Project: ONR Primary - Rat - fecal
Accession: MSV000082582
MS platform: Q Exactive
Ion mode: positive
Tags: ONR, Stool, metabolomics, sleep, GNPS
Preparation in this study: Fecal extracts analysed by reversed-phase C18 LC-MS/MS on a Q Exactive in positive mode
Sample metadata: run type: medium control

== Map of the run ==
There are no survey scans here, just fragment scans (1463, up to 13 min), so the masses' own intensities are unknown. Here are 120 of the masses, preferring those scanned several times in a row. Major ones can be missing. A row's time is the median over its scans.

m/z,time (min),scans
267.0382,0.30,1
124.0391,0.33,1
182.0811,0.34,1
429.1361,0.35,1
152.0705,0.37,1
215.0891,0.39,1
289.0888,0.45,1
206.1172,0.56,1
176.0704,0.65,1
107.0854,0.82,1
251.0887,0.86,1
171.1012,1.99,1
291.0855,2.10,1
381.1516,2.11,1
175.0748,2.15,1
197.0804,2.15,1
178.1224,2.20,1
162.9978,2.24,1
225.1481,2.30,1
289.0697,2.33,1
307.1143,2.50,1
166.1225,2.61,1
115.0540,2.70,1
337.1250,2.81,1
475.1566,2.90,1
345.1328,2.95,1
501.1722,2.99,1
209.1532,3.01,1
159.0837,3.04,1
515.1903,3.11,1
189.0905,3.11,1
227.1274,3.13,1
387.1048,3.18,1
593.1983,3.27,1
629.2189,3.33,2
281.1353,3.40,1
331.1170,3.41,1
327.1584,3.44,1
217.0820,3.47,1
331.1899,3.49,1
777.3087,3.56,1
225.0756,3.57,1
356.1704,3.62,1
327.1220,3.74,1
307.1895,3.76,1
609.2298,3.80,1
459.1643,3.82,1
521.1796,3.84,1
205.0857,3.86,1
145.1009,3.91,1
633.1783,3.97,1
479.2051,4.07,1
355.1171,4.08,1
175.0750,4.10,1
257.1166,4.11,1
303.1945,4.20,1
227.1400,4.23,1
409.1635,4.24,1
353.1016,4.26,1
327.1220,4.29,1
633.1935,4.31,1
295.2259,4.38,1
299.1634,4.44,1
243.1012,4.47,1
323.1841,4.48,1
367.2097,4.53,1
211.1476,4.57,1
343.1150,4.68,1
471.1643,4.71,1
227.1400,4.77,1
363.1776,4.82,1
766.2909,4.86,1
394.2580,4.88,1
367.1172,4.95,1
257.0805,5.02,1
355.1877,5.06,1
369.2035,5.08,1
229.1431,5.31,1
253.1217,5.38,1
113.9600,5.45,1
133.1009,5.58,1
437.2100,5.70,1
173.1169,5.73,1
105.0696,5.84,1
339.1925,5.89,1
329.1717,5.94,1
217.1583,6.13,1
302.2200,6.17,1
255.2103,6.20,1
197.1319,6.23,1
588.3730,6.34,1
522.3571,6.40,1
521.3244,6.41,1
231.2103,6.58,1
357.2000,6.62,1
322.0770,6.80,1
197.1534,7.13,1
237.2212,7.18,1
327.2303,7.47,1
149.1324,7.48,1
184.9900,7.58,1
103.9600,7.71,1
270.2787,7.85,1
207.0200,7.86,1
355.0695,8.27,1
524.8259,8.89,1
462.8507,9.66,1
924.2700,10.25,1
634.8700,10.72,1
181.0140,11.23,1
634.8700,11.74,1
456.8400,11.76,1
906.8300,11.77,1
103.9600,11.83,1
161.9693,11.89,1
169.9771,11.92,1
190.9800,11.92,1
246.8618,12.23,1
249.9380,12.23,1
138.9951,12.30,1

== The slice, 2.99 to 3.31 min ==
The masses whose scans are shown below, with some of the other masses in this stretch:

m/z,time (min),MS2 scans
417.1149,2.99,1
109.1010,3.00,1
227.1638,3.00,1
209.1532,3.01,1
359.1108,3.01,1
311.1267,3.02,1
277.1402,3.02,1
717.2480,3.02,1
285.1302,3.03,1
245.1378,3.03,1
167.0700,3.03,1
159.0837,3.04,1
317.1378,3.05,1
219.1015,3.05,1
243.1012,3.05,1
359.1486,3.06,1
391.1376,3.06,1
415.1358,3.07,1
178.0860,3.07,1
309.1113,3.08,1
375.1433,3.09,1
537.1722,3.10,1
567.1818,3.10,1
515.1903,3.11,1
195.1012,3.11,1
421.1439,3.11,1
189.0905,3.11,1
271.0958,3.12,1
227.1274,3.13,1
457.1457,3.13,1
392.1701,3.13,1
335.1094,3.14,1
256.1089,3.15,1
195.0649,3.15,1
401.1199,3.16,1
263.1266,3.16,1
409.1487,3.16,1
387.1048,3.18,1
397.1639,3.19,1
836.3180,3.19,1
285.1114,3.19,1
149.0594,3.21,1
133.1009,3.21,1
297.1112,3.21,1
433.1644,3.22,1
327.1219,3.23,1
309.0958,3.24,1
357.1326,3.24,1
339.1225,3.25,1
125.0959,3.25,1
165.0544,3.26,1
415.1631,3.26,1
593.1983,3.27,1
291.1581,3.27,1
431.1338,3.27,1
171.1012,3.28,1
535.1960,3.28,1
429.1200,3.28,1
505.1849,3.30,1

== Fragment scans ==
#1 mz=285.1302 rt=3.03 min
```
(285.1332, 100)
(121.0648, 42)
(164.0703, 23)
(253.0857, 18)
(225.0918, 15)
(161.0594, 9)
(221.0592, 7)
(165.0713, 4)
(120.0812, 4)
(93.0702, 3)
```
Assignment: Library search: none. No formula scored well. Low-mass fragments fit 121.0648 C8H9O+, 93.0702 C7H9+.

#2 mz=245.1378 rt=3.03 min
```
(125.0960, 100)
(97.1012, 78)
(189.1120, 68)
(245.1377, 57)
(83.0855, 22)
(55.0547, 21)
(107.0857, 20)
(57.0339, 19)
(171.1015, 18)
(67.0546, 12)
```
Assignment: Ion formula C12H21O5+; adduct and structure open.
Peak formulas, by exact mass: 245.1377 C12H21O5+ (precursor); 189.1120 C9H17O4+ loss of C3H4O; 171.1015 C9H15O3+ loss of C3H6O2; 125.0960 C8H13O+; 107.0857 C8H11+; 97.1012 C7H13+; 83.0855 C6H11+; 67.0546 C5H7+; 57.0339 C3H5O+; 55.0547 C4H7+

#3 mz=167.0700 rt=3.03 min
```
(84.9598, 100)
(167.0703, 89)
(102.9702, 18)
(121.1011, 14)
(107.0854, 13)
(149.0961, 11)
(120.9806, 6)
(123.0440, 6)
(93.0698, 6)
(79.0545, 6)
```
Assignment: Ion formula C9H11O3+; adduct and structure open. Much of the strong signal is not assigned to this ion.

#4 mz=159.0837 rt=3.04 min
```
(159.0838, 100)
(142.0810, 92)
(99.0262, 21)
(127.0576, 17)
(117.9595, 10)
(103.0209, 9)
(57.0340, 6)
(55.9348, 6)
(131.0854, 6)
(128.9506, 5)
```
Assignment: Ion formula probably C8H15OS+.
Peak formulas, by exact mass: 159.0838 C8H15OS+ (precursor); 127.0576 C7H11S+ loss of CH4O; 103.0209 C4H7OS+ loss of C4H8; 99.0262 C5H7S+ loss of C3H8O; 57.0340 C3H5O+
Candidates for C8H14OS [M+H]+, with the chance of each: 1-oxido-4-propan-2-ylidenethian-1-ium, CC(C)=C1CC[S+]([O-])CC1, p=10%; other, p=90%

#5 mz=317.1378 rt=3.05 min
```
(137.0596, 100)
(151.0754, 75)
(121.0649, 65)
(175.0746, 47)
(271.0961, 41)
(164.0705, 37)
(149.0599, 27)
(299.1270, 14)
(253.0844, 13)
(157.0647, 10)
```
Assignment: Likely formula C18H20O5 ([M+H]+, ion C18H21O5+).
Peak formulas, by exact mass: 299.1270 C18H19O4+ loss of H2O; 271.0961 C16H15O4+ loss of C2H6O; 175.0746 C11H11O2+; 157.0647 C11H9O+; 151.0754 C9H11O2+; 149.0599 C9H9O2+; 137.0596 C8H9O2+; 121.0649 C8H9O+

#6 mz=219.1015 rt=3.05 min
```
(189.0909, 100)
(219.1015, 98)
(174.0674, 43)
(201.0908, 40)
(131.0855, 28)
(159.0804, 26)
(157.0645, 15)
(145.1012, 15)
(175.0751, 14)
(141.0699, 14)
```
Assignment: Ion formula C13H15O3+; adduct and structure open. May be an in-source fragment.
Peak formulas, by exact mass: 219.1015 C13H15O3+ (precursor); 201.0908 C13H13O2+ loss of H2O; 189.0909 C12H13O2+ loss of CH2O; 175.0751 C11H11O2+ loss of C2H4O; 174.0674 C11H10O2+•; 159.0804 C11H11O+ loss of C2H4O2; 157.0645 C11H9O+ loss of C2H6O2; 145.1012 C11H13+ loss of C2H2O3; 141.0699 C11H9+ loss of C2H6O3; 131.0855 C10H11+ loss of C3H4O3

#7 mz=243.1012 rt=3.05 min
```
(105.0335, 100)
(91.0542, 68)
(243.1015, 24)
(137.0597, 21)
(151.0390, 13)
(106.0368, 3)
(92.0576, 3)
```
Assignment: Ion formula C15H15O3+; adduct and structure open.
Peak formulas, by exact mass: 243.1015 C15H15O3+ (precursor); 151.0390 C8H7O3+ loss of C7H8; 137.0597 C8H9O2+; 105.0335 C7H5O+; 91.0542 C7H7+

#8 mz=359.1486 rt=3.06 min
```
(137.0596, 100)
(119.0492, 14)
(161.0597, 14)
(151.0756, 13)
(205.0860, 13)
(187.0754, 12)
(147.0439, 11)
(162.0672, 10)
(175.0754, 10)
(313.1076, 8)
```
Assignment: Tentatively COc1cc(C(O)C(CO)Oc2ccc(C=CCO)cc2OC)ccc1O (C20H24O7, [M+H-H2O]+).
Peak formulas, by exact mass: 313.1076 C18H17O5+ loss of C2H6O; 205.0860 C12H13O3+; 187.0754 C12H11O2+; 175.0754 C11H11O2+; 162.0672 C10H10O2+•; 161.0597 C10H9O2+; 151.0756 C9H11O2+; 147.0439 C9H7O2+; 137.0596 C8H9O2+; 119.0492 C8H7O+
Candidates for C20H24O7 [M+H-H2O]+, with the chance of each: COc1cc(C(O)C(CO)Oc2ccc(C=CCO)cc2OC)ccc1O, p=56%; other, p=44%

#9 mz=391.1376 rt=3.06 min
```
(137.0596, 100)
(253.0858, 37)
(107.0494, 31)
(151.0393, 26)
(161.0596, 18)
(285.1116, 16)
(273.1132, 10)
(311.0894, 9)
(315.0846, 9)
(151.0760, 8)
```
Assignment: Likely formula C20H22O8 ([M+H]+, ion C20H23O8+).
Peak formulas, by exact mass: 285.1116 C17H17O4+; 253.0858 C16H13O3+; 161.0596 C10H9O2+; 151.0760 C9H11O2+; 151.0393 C8H7O3+; 137.0596 C8H9O2+; 107.0494 C7H7O+
Candidates for C20H22O8 [M+H]+, with the chance of each: COc1cc(C2Oc3c(OC)cc(C(=O)C(O)CO)cc3C2CO)ccc1O, p=14%; other, p=86%

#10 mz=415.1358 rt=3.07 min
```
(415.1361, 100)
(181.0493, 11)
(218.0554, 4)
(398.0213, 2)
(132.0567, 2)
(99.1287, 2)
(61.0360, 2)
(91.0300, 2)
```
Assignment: Ion formula probably C20H24NaO8+.
Peak formulas, by exact mass: 415.1361 C20H24NaO8+ (precursor); 218.0554 C10H11NaO4+•; 181.0493 C9H9O4+; 132.0567 C9H8O+•

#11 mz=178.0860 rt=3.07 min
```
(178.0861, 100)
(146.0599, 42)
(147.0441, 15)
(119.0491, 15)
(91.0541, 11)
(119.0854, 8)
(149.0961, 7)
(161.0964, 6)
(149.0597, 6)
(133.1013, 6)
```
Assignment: Ion formula C10H12NO2+; adduct and structure open.
Peak formulas, by exact mass: 178.0861 C10H12NO2+ (precursor); 149.0597 C9H9O2+ loss of CH3N; 147.0441 C9H7O2+ loss of CH5N; 146.0599 C9H8NO+ loss of CH4O; 119.0854 C9H11+ loss of CHNO2; 119.0491 C8H7O+ loss of C2H5NO; 91.0541 C7H7+ loss of C3H5NO2

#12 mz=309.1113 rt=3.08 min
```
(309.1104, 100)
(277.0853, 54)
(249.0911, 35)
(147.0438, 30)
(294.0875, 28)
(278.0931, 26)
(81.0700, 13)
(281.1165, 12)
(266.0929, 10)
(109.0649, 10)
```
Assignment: Ion formula C19H17O4+; adduct and structure open.
Peak formulas, by exact mass: 309.1104 C19H17O4+ (precursor); 281.1165 C18H17O3+ loss of CO; 278.0931 C18H14O3+•; 277.0853 C18H13O3+ loss of CH4O; 266.0929 C17H14O3+•; 249.0911 C17H13O2+ loss of C2H4O2; 147.0438 C9H7O2+; 109.0649 C7H9O+; 81.0700 C6H9+

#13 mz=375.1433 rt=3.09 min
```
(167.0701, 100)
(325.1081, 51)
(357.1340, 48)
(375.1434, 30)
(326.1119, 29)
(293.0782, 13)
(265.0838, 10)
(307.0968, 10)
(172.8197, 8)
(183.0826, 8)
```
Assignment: Ion formula C20H23O7+; adduct and structure open.
Peak formulas, by exact mass: 375.1434 C20H23O7+ (precursor); 357.1340 C20H21O6+ loss of H2O; 307.0968 C19H15O4+; 167.0701 C9H11O3+
Candidates for C20H22O7 [M+H]+, with the chance of each: COc1cc(C2Oc3c(OC)cc(C(C)=O)cc3C2CO)cc(OC)c1O, p=13%; COC(=O)c1cc(C2Oc3cc(OC)cc(OC)c3CC2O)ccc1OC, p=4%; COc1cc(CC2COc3c(C)c(O)c(C)c(O)c3C2=O)cc(OC)c1O, p=4%; other, p=79%

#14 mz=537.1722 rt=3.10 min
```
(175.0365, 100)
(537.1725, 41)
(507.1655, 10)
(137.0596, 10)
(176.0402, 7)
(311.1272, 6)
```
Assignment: Likely formula C27H30O10 ([M+Na]+, ion C27H30NaO10+).
Peak formulas, by exact mass: 537.1725 C27H30NaO10+ (precursor); 311.1272 C19H19O4+; 175.0365 C8H8NaO3+; 137.0596 C8H9O2+
Candidates for C27H30O10 [M+Na]+, with the chance of each: COc1cc(C(CO)C(=O)c2ccc(OC(CO)C(O)c3ccc(O)c(OC)c3)c(OC)c2)ccc1O, p=23%; other, p=77%

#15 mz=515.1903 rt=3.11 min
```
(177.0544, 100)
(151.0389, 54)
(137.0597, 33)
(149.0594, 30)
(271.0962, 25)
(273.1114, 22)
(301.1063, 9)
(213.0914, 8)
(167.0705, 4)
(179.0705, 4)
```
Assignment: Appears at about the same time as scan 14, and the two masses fit one molecule, C27H30O10, as [M+Na]+ there and [M+H]+ here. [M+H]+ of C27H30O10; a weak lead is COc1cc(C(CO)C(=O)c2ccc(OC(CO)C(O)c3ccc(O)c(OC)c3)c(OC)c2)ccc1O or something close to it.
Peak formulas, by exact mass: 301.1063 C17H17O5+; 273.1114 C16H17O4+; 271.0962 C16H15O4+; 213.0914 C14H13O2+; 179.0705 C10H11O3+; 177.0544 C10H9O3+; 167.0705 C9H11O3+; 151.0389 C8H7O3+; 149.0594 C9H9O2+; 137.0597 C8H9O2+
Candidates for C27H30O10 [M+H]+, with the chance of each: COc1cc(C(CO)C(=O)c2ccc(OC(CO)C(O)c3ccc(O)c(OC)c3)c(OC)c2)ccc1O, p=34%; other, p=66%

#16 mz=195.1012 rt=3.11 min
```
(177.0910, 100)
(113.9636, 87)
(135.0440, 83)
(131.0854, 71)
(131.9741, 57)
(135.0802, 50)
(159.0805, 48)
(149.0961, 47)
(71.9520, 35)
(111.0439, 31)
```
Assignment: Ion formula C11H15O3+; adduct and structure open.
Peak formulas, by exact mass: 177.0910 C11H13O2+ loss of H2O; 159.0805 C11H11O+ loss of 2 H2O; 149.0961 C10H13O+ loss of CH2O2; 135.0802 C9H11O+ loss of C2H4O2; 135.0440 C8H7O2+ loss of C3H8O; 131.0854 C10H11+ loss of CH2O2 + H2O; 111.0439 C6H7O2+ loss of C5H8O

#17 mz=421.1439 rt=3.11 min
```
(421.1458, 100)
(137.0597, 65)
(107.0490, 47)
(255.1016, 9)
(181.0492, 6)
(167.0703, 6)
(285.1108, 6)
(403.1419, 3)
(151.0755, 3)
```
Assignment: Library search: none. No formula scored well. Low-mass fragments fit 167.0703 C9H11O3+, 137.0597 C8H9O2+, 107.0490 C7H7O+.

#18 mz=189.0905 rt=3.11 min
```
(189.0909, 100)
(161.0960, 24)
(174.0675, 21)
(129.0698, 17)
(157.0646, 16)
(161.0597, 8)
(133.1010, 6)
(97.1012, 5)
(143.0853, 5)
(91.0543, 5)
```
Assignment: Ion formula C12H13O2+; adduct and structure open.
Peak formulas, by exact mass: 189.0909 C12H13O2+ (precursor); 174.0675 C11H10O2+•; 161.0960 C11H13O+ loss of CO; 161.0597 C10H9O2+ loss of C2H4; 157.0646 C11H9O+ loss of CH4O; 143.0853 C11H11+ loss of CH2O2; 133.1010 C10H13+ loss of C2O2; 129.0698 C10H9+ loss of C2H4O2; 91.0543 C7H7+ loss of C5H6O2

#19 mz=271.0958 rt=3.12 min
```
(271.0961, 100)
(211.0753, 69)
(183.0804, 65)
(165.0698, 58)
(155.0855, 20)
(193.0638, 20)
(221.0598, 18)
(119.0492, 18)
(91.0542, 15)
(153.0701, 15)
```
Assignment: Ion formula C16H15O4+; adduct and structure open. Class: Stilbenes.
Peak formulas, by exact mass: 271.0961 C16H15O4+ (precursor); 221.0598 C15H9O2+; 211.0753 C14H11O2+ loss of C2H4O2; 193.0638 C14H9O+ loss of C2H6O3; 183.0804 C13H11O+ loss of C3H4O3; 165.0698 C13H9+; 155.0855 C12H11+; 153.0701 C12H9+; 119.0492 C8H7O+; 91.0542 C7H7+

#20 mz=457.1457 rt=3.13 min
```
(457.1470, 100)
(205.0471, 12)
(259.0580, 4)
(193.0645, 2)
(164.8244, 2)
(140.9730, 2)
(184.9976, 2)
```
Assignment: Ion formula probably C22H26NaO9+.
Peak formulas, by exact mass: 457.1470 C22H26NaO9+ (precursor); 259.0580 C12H12NaO5+; 205.0471 C9H10NaO4+; 193.0645 C14H9O+

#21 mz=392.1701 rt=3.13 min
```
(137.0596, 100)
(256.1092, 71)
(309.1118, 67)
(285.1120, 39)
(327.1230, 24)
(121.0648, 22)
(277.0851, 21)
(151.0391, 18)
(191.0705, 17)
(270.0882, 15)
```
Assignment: Likely formula C20H22O7 ([M+NH4]+, ion C20H26NO7+).
Peak formulas, by exact mass: 327.1230 C19H19O5+; 309.1118 C19H17O4+; 285.1120 C17H17O4+; 277.0851 C18H13O3+; 270.0882 C16H14O4+•; 256.1092 C16H16O3+•; 191.0705 C11H11O3+; 151.0391 C8H7O3+; 137.0596 C8H9O2+; 121.0648 C8H9O+

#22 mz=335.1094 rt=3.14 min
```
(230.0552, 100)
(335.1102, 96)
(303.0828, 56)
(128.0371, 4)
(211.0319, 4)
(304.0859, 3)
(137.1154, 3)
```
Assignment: Ion formula probably C15H20NaO7+.
Peak formulas, by exact mass: 335.1102 C15H20NaO7+ (precursor); 303.0828 C14H16NaO6+ loss of CH4O; 230.0552 C11H11NaO4+•

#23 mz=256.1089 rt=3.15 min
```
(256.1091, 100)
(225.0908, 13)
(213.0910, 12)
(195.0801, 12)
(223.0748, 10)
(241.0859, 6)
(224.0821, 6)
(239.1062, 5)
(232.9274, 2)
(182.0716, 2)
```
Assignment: Probably not a sample metabolite as such: calcium adduct ion, CaC10H20N2O3+.

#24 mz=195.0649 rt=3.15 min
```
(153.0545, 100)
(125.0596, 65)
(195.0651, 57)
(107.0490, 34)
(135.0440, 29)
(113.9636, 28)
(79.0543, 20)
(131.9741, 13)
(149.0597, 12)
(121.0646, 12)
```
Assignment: Likely formula C10H10O4 ([M+H]+, ion C10H11O4+).
Peak formulas, by exact mass: 195.0651 C10H11O4+ (precursor); 153.0545 C8H9O3+ loss of C2H2O; 149.0597 C9H9O2+ loss of CH2O2; 135.0440 C8H7O2+ loss of C2H4O2; 125.0596 C7H9O2+ loss of C3H2O2; 121.0646 C8H9O+ loss of C2H2O3; 107.0490 C7H7O+ loss of C3H4O3; 79.0543 C6H7+

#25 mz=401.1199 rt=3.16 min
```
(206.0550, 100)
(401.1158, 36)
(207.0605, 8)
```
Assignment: Likely formula C19H22O8 ([M+Na]+, ion C19H22NaO8+).
Peak formulas, by exact mass: 401.1158 C19H22NaO8+ (precursor); 206.0550 C9H11NaO4+•
Candidates for C19H22O8 [M+Na]+, with the chance of each: COc1cc(CO)cc(OC)c1OC(CO)C(O)c1ccc2c(c1)OCO2 (in silico), p=6%; COc1cc(C(=O)C(CO)Oc2c(OC)cc(CO)cc2OC)ccc1O (in silico), p=5%; other, p=89%

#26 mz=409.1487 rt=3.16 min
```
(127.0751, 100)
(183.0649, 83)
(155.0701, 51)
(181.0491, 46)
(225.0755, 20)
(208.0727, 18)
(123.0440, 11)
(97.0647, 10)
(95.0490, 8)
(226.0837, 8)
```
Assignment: Likely formula C20H24O9 ([M+H]+, ion C20H25O9+).
Peak formulas, by exact mass: 225.0755 C11H13O5+; 208.0727 C11H12O4+•; 183.0649 C9H11O4+; 181.0491 C9H9O4+; 155.0701 C8H11O3+; 127.0751 C7H11O2+; 123.0440 C7H7O2+; 97.0647 C6H9O+; 95.0490 C6H7O+
Candidates for C20H24O9 [M+H]+, with the chance of each: COc1cc(C(=O)C(CO)Oc2c(OC)cc(CO)cc2OC)cc(OC)c1O (in silico), p=11%; other, p=89%

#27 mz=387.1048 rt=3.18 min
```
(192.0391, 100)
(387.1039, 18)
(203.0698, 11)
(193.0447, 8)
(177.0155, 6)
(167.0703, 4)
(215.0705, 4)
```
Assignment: Likely formula C18H20O8 ([M+Na]+, ion C18H20NaO8+).
Peak formulas, by exact mass: 387.1039 C18H20NaO8+ (precursor); 203.0698 C12H11O3+; 192.0391 C8H9NaO4+•; 177.0155 C7H6NaO4+

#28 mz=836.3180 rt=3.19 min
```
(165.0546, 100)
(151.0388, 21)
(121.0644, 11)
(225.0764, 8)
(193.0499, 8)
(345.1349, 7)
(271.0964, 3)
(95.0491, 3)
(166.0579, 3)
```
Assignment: Likely formula C36H50O21 ([M+NH4]+, ion C36H54NO21+). Class: Prenol lipids.
Peak formulas, by exact mass: 225.0764 C11H13O5+; 193.0499 C10H9O4+; 165.0546 C9H9O3+; 151.0388 C8H7O3+; 121.0644 C8H9O+

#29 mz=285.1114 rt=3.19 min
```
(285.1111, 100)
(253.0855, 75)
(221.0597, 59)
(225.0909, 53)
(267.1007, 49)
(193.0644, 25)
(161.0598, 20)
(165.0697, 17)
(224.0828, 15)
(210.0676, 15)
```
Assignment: Ion formula C17H17O4+; adduct and structure open.
Peak formulas, by exact mass: 285.1111 C17H17O4+ (precursor); 267.1007 C17H15O3+ loss of H2O; 253.0855 C16H13O3+ loss of CH4O; 225.0909 C15H13O2+ loss of C2H4O2; 224.0828 C15H12O2+•; 221.0597 C15H9O2+; 210.0676 C14H10O2+•; 193.0644 C14H9O+ loss of C3H8O3; 165.0697 C13H9+; 161.0598 C10H9O2+

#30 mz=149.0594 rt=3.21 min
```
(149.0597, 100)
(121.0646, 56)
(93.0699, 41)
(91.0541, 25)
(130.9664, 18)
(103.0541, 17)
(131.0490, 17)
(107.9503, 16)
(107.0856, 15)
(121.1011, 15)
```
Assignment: Ion formula C9H9O2+; adduct and structure open. A better scan would help confirm this.
Peak formulas, by exact mass: 149.0597 C9H9O2+ (precursor); 131.0490 C9H7O+ loss of H2O; 121.0646 C8H9O+ loss of CO; 103.0541 C8H7+ loss of CH2O2; 93.0699 C7H9+ loss of C2O2; 91.0541 C7H7+ loss of C2H2O2

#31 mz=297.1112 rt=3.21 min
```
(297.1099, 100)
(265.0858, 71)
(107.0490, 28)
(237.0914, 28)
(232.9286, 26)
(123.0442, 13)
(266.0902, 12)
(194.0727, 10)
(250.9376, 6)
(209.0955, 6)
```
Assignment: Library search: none. Formula candidates: C18H17O4+ 0.88. Assuming C18H17O4+: fragments: 265.0858 C17H13O3+, 237.0914 C16H13O2+, 209.0955 C15H13O+, 123.0442 C7H7O2+, 107.0490 C7H7O+. Mass differences fit CH4O to 265.0858, C2H4O2 to 237.0914.

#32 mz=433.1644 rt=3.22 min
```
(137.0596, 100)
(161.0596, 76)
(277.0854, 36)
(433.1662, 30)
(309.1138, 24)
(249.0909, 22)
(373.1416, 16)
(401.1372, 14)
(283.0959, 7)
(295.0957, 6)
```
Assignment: Ion formula C26H25O6+; adduct and structure open.
Peak formulas, by exact mass: 433.1662 C26H25O6+ (precursor); 401.1372 C25H21O5+ loss of CH4O; 295.0957 C18H15O4+; 283.0959 C17H15O4+; 277.0854 C18H13O3+; 249.0909 C17H13O2+; 161.0596 C10H9O2+; 137.0596 C8H9O2+

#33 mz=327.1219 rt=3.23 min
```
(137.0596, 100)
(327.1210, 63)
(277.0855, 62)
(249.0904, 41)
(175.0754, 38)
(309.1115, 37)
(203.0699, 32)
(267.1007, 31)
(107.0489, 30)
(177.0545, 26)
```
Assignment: Ion formula C19H19O5+; adduct and structure open.
Peak formulas, by exact mass: 327.1210 C19H19O5+ (precursor); 309.1115 C19H17O4+ loss of H2O; 277.0855 C18H13O3+; 267.1007 C17H15O3+ loss of C2H4O2; 249.0904 C17H13O2+ loss of C2H6O3; 203.0699 C12H11O3+; 177.0545 C10H9O3+; 175.0754 C11H11O2+; 137.0596 C8H9O2+; 107.0489 C7H7O+

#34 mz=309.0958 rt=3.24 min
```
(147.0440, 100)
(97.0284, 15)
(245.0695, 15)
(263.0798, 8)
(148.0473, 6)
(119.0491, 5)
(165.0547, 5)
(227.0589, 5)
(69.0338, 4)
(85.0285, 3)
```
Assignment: Ion formula C15H17O7+; adduct and structure open.
Peak formulas, by exact mass: 165.0547 C9H9O3+; 147.0440 C9H7O2+; 119.0491 C8H7O+; 97.0284 C5H5O2+

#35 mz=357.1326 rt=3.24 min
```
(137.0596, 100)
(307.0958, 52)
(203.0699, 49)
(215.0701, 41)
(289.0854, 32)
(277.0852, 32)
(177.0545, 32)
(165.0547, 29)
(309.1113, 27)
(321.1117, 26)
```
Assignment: Ion formula C20H21O6+; adduct and structure open.
Peak formulas, by exact mass: 321.1117 C20H17O4+ loss of 2 H2O; 309.1113 C19H17O4+ loss of CH4O2; 307.0958 C19H15O4+; 289.0854 C19H13O3+; 277.0852 C18H13O3+; 215.0701 C13H11O3+; 203.0699 C12H11O3+; 177.0545 C10H9O3+; 165.0547 C9H9O3+; 137.0596 C8H9O2+

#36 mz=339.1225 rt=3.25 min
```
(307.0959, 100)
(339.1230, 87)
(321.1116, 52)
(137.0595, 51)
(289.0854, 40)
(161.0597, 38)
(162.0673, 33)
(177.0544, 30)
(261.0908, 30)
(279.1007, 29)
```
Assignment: Ion formula C20H19O5+; adduct and structure open.
Peak formulas, by exact mass: 339.1230 C20H19O5+ (precursor); 321.1116 C20H17O4+ loss of H2O; 307.0959 C19H15O4+ loss of CH4O; 289.0854 C19H13O3+; 279.1007 C18H15O3+ loss of C2H4O2; 261.0908 C18H13O2+ loss of C2H6O3; 177.0544 C10H9O3+; 162.0673 C10H10O2+•; 161.0597 C10H9O2+; 137.0595 C8H9O2+

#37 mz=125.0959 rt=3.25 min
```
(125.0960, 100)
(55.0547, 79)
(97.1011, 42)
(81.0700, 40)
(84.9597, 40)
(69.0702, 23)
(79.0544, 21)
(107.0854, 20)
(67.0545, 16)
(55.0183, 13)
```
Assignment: Ion formula C8H13O+; adduct and structure open.
Peak formulas, by exact mass: 125.0960 C8H13O+ (precursor); 107.0854 C8H11+ loss of H2O; 97.1011 C7H13+ loss of CO; 81.0700 C6H9+ loss of C2H4O; 79.0544 C6H7+ loss of C2H6O; 69.0702 C5H9+ loss of C3H4O; 67.0545 C5H7+ loss of C3H6O; 55.0547 C4H7+ loss of C4H6O; 55.0183 C3H3O+ loss of C5H10

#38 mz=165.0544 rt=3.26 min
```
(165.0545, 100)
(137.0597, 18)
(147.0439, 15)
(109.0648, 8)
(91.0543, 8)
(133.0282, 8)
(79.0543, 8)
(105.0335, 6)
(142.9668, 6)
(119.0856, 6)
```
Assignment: Ion formula C9H9O3+; adduct and structure open.
Peak formulas, by exact mass: 165.0545 C9H9O3+ (precursor); 147.0439 C9H7O2+ loss of H2O; 137.0597 C8H9O2+ loss of CO; 133.0282 C8H5O2+ loss of CH4O; 109.0648 C7H9O+ loss of C2O2; 105.0335 C7H5O+ loss of C2H4O2; 91.0543 C7H7+ loss of C2H2O3; 79.0543 C6H7+ loss of C3H2O3

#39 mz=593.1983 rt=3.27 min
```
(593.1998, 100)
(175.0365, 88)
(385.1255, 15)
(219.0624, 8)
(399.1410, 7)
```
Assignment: Likely formula C30H34O11 ([M+Na]+, ion C30H34NaO11+).
Peak formulas, by exact mass: 593.1998 C30H34NaO11+ (precursor); 399.1410 C20H24NaO7+; 385.1255 C19H22NaO7+; 219.0624 C10H12NaO4+; 175.0365 C8H8NaO3+

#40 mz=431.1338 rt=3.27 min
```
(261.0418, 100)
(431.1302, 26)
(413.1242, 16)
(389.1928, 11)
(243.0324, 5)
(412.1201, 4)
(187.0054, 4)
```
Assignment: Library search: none. Formula candidates: C20H25ClN2NaO5+ 0.08. Mass differences fit H2O to 413.1242.

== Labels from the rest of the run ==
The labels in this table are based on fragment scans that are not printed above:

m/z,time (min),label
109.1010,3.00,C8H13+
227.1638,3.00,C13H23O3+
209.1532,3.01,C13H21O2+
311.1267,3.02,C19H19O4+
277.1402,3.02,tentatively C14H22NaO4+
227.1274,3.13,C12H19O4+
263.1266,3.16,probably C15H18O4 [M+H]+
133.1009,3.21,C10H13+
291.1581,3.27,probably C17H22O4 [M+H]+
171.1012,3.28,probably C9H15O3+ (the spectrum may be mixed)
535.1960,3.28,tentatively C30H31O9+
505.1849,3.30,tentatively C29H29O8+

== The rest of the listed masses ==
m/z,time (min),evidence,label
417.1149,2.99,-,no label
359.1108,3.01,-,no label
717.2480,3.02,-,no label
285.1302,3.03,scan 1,no label
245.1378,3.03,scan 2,C12H21O5+
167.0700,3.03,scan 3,probably C9H11O3+ (the spectrum may be mixed)
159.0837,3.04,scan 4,tentatively C8H15OS+
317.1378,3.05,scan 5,probably C18H20O5 [M+H]+
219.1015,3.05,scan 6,C13H15O3+
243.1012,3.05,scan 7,C15H15O3+
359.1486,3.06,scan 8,"tentatively COc1cc(C(O)C(CO)Oc2ccc(C=CCO)cc2OC)ccc1O, C20H24O7 [M+H-H2O]+"
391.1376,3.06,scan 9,probably C20H22O8 [M+H]+
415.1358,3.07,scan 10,tentatively C20H24NaO8+
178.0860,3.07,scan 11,C10H12NO2+
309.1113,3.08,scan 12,C19H17O4+
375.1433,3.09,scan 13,C20H23O7+
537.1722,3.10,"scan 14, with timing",probably [M+Na]+ of the molecule that gives 515.1903 (C27H30O10)
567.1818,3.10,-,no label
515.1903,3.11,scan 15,"tentatively COc1cc(C(CO)C(=O)c2ccc(OC(CO)C(O)c3ccc(O)c(OC)c3)c(OC)c2)ccc1O or an isomer, C27H30O10 [M+H]+"
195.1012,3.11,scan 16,C11H15O3+
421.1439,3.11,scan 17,no label
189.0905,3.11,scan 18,C12H13O2+
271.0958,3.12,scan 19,C16H15O4+
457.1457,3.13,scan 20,tentatively C22H26NaO9+
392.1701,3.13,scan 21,probably C20H22O7 [M+NH4]+
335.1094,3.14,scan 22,tentatively C15H20NaO7+
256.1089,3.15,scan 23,probably a calcium adduct ion
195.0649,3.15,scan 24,probably C10H10O4 [M+H]+
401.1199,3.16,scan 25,probably C19H22O8 [M+Na]+
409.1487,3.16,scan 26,probably C20H24O9 [M+H]+
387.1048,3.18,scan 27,probably C18H20O8 [M+Na]+
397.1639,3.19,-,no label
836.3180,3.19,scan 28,probably C36H50O21 [M+NH4]+
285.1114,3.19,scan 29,C17H17O4+
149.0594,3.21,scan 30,probably C9H9O2+
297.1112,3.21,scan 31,no label
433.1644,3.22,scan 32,C26H25O6+
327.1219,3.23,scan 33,C19H19O5+
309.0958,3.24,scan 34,C15H17O7+
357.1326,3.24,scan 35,C20H21O6+
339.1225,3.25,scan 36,C20H19O5+
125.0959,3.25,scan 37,C8H13O+
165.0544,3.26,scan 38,C9H9O3+
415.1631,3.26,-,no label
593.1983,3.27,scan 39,probably C30H34O11 [M+Na]+
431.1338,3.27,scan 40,no label
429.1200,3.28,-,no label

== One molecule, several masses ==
- At 3.11 min, 2 masses probably come from one molecule, tentatively COc1cc(C(CO)C(=O)c2ccc(OC(CO)C(O)c3ccc(O)c(OC)c3)c(OC)c2)ccc1O or an isomer (C27H30O10): 515.1903 [M+H]+ and 537.1722 [M+Na]+.